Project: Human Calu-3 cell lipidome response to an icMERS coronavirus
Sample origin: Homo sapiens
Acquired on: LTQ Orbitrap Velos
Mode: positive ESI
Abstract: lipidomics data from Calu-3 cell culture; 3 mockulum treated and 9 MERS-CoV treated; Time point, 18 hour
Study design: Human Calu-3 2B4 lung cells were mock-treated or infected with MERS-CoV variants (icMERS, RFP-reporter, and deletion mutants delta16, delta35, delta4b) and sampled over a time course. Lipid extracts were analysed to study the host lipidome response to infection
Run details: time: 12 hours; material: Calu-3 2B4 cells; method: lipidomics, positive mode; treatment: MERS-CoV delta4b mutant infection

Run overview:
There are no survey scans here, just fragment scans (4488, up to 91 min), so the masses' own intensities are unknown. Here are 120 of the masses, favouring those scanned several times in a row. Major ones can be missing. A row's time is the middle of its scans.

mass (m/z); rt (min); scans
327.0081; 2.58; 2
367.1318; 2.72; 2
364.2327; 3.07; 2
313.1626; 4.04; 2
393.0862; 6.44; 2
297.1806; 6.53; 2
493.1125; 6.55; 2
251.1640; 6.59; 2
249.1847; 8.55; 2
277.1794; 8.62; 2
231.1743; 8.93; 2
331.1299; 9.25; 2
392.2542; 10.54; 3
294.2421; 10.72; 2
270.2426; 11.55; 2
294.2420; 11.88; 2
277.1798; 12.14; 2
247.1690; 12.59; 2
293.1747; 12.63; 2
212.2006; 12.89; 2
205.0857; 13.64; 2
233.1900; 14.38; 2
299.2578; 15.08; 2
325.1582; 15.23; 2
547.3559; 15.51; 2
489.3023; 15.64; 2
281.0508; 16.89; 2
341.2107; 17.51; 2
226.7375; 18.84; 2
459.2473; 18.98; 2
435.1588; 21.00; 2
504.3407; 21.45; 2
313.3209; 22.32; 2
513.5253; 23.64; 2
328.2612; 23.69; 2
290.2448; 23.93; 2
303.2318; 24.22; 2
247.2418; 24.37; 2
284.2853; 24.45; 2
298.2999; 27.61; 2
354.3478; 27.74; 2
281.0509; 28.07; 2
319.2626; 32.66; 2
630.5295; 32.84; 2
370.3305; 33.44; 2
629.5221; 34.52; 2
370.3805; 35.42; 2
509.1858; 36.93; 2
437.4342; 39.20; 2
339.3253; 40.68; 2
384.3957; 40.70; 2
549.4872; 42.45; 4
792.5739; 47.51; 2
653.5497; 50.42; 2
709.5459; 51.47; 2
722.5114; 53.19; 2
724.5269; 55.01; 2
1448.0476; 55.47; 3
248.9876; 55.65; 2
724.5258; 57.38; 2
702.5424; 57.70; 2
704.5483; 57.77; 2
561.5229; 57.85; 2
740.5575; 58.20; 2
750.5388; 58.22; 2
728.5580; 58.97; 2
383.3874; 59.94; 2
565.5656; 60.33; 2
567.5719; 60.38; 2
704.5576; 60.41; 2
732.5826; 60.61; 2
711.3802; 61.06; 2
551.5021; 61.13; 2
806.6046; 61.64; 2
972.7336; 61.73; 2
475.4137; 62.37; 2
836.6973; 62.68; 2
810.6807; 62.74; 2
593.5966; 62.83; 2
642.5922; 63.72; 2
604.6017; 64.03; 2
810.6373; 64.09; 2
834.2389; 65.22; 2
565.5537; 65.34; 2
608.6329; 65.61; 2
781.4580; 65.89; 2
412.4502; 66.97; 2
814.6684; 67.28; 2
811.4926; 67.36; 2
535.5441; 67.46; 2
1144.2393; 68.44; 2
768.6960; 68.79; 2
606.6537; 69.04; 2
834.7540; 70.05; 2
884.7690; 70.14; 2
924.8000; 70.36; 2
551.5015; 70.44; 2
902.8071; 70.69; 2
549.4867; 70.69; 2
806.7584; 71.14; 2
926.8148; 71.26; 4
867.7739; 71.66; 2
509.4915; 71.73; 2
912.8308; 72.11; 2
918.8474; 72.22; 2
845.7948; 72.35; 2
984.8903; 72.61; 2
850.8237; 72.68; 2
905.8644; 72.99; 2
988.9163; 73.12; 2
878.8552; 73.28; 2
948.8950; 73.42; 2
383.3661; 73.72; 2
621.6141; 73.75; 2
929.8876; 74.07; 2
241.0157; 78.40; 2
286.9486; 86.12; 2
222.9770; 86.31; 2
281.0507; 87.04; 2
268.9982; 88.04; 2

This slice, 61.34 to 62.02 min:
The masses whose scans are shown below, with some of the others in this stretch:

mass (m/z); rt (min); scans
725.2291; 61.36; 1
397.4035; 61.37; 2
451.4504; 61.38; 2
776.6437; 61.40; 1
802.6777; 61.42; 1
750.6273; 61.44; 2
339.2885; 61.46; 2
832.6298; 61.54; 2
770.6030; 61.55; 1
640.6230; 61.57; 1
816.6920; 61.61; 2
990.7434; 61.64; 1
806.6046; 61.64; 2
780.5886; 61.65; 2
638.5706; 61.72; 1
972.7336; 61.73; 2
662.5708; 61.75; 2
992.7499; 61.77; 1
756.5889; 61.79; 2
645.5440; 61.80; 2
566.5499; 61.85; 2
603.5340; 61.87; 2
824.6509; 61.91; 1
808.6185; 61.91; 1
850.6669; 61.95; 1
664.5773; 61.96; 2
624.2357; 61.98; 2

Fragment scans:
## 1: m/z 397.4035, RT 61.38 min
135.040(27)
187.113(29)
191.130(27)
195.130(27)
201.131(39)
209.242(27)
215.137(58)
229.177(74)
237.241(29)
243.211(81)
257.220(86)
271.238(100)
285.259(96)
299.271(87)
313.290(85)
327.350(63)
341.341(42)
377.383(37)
Ion formula probably C26H53O2+. Some main peaks are unassigned, so the spectrum may be mixed.

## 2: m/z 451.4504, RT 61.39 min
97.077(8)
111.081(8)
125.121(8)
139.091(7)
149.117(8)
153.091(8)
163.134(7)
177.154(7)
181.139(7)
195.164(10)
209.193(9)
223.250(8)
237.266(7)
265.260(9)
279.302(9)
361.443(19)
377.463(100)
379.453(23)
Ion formula probably C30H59O2+.

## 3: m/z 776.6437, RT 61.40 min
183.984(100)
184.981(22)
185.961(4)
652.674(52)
Ion formula probably C44H89NO7P+. The selected precursor is its M+2 isotope peak.

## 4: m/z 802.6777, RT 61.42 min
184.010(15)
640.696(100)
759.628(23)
Ion formula C46H92NO9+; adduct and structure open. This scan alone may not settle the call.

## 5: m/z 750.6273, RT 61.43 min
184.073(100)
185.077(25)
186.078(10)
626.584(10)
Ion formula probably C42H87NO7P+. The selected precursor is its M+2 isotope peak. (p = 0.59)

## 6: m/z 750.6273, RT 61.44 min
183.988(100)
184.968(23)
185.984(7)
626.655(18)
Ion formula probably C42H87NO7P+. The selected precursor is its M+2 isotope peak.

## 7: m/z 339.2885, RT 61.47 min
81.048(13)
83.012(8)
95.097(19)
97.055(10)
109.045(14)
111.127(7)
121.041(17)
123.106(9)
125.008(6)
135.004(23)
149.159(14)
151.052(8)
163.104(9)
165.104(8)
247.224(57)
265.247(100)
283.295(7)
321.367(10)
Ion formula C21H39O3+; adduct and structure open. This scan alone may not settle the call. Some main peaks are unassigned, so the spectrum may be mixed.

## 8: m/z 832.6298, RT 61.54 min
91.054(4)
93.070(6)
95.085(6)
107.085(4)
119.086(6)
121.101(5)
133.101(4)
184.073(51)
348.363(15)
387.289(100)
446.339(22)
By mass alone: 119.086 C9H11+, 95.085 C7H11+, 93.070 C7H9+.

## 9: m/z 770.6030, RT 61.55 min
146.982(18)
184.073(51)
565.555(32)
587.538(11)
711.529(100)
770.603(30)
Ion formula probably C42H86NNaO7P+. (p = 0.81). Class: Glycerophospholipids.
Peaks:
- 146.982 = C2H5NaO4P+
- 565.555 = C37H73O3+
- 711.529 = C39H77NaO7P+ (loss of C3H9N)
- 770.603 = C42H86NNaO7P+ (precursor)

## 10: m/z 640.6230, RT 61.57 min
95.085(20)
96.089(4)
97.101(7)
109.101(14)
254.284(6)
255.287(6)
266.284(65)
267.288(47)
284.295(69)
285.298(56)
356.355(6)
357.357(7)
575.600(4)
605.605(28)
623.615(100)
Ion formula C40H82NO4+; adduct and structure open.

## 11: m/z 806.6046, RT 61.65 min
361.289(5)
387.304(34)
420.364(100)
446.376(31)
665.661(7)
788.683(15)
Ion formula probably C47H85NO7P+. This scan alone may not settle the call. (p = 0.69).
Peaks:
- 361.289 = C27H37+
- 387.304 = C29H39+
- 420.364 = C30H46N+
- 446.376 = C25H53NO3P+

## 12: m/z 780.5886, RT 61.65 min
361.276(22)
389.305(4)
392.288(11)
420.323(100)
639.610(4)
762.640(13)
Ion formula probably C45H83NO7P+. (p = 0.82).
Peaks:
- 361.276 = C26H35N+•
- 389.305 = C25H41O3+
- 420.323 = C22H47NO4P+

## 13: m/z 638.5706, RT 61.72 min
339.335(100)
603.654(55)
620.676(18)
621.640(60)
Ion formula C39H76NO5+; adduct and structure open. This scan alone may not settle the call. Some main peaks are unassigned, so the spectrum may be mixed.

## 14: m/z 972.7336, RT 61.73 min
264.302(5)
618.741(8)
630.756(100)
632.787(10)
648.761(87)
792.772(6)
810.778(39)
Ion formula C54H102NO13+; adduct and structure open. This scan alone may not settle the call.

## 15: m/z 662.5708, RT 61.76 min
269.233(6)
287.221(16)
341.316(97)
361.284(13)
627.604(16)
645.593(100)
Ion formula probably C41H76NO5+. This scan alone may not settle the call. Some main peaks are unassigned, so the spectrum may be mixed.

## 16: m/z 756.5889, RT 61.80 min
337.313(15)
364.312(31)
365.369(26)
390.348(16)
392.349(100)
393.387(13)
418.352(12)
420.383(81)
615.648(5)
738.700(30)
Ion formula C43H83NO7P+; adduct and structure open. This scan alone may not settle the call.

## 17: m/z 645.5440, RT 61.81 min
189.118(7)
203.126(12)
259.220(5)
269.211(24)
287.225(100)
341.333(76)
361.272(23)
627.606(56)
Ion formula probably C41H73O5+. This scan alone may not settle the call. Some main peaks are unassigned, so the spectrum may be mixed.

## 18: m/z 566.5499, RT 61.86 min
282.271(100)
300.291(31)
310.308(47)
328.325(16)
Ion formula probably C36H72NO3+. This scan alone may not settle the call. Some main peaks are unassigned, so the spectrum may be mixed.

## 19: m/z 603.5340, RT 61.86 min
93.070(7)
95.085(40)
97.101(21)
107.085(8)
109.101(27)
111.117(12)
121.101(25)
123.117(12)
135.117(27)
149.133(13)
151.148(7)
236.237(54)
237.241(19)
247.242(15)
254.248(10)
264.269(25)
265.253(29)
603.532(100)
Ion formula C39H71O4+; adduct and structure open. (p = 0.94). Class: Glycerolipids.
Peaks:
- 93.070 = C7H9+
- 95.085 = C7H11+
- 97.101 = C7H13+
- 107.085 = C8H11+
- 109.101 = C8H13+
- 111.117 = C8H15+
- 121.101 = C9H13+
- 123.117 = C9H15+
- 135.117 = C10H15+
- 149.133 = C11H17+
- 151.148 = C11H19+
- 247.242 = C18H31+
- 265.253 = C18H33O+
- 603.532 = C39H71O4+ (precursor)

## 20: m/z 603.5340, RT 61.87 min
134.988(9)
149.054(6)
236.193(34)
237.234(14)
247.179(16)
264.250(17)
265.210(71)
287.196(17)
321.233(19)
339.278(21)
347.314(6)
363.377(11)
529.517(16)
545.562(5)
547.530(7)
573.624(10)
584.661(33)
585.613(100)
Ion formula C39H71O4+; adduct and structure open. This scan alone may not settle the call.

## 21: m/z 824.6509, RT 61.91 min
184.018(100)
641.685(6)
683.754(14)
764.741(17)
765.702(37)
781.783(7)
Ion formula probably C48H91NO7P+. This scan alone may not settle the call. Some main peaks are unassigned, so the spectrum may be mixed.

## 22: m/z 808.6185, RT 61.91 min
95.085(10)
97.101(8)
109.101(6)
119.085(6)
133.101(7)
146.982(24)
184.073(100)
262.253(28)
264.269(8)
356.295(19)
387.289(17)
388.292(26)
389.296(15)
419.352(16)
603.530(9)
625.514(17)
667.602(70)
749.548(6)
Ion formula probably C47H87NO7P+. (p = 0.84). Class: Glycerophospholipids.
Peaks:
- 95.085 = C7H11+
- 97.101 = C7H13+
- 109.101 = C8H13+
- 119.085 = C9H11+
- 133.101 = C10H13+
- 184.073 = C5H15NO4P+
- 262.253 = C18H32N+
- 264.269 = C18H34N+
- 356.295 = C24H38NO+
- 387.289 = C25H39O3+
- 419.352 = C27H47O3+
- 625.514 = C34H74O7P+
- 667.602 = C45H79O3+
- 749.548 = C44H78O7P+ (loss of C3H9N)

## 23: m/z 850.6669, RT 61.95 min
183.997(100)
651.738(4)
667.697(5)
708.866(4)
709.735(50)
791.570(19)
Ion formula probably C50H93NO7P+. Some main peaks are unassigned, so the spectrum may be mixed.

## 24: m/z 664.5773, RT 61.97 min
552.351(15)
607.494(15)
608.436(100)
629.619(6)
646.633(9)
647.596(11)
Ion formula probably C41H76NO5+. The selected precursor is its M+2 isotope peak.

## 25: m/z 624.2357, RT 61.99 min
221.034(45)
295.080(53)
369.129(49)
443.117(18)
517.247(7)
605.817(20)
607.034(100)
Reads as siloxane background ion. This scan alone may not settle the call. (p = 0.93)

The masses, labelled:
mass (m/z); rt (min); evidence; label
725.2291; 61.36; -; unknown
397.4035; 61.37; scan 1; tentatively C26H53O2+ (the spectrum may be mixed)
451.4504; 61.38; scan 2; tentatively C30H59O2+
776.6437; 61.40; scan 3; perhaps an isotope peak of C44H89NO7P+
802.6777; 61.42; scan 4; probably C46H92NO9+
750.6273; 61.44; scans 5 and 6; perhaps an isotope peak of C42H87NO7P+
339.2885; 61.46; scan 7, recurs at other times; probably C21H39O3+ (the spectrum may be mixed) (perhaps background, or a peak's tail)
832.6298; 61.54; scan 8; unknown
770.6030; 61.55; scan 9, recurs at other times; tentatively C42H86NNaO7P+ (perhaps background, or a peak's tail)
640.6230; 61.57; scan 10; probably C40H82NO4+
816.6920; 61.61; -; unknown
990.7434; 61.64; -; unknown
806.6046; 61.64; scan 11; tentatively C47H85NO7P+
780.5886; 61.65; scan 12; tentatively C45H83NO7P+
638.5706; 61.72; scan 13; probably C39H76NO5+ (the spectrum may be mixed)
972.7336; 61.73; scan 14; probably C54H102NO13+
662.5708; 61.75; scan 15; tentatively C41H76NO5+ (the spectrum may be mixed)
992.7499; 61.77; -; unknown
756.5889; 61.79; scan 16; probably C43H83NO7P+
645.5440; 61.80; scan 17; tentatively C41H73O5+ (the spectrum may be mixed)
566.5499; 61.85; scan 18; tentatively C36H72NO3+ (the spectrum may be mixed)
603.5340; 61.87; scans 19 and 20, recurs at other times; C39H71O4+ (perhaps background, or a peak's tail)
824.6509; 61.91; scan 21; tentatively C48H91NO7P+ (the spectrum may be mixed)
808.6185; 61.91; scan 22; tentatively C47H87NO7P+
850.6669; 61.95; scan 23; tentatively C50H93NO7P+ (the spectrum may be mixed)
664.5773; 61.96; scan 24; perhaps an isotope peak of C41H76NO5+
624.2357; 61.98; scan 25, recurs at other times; probably a siloxane background ion (perhaps background, or a peak's tail)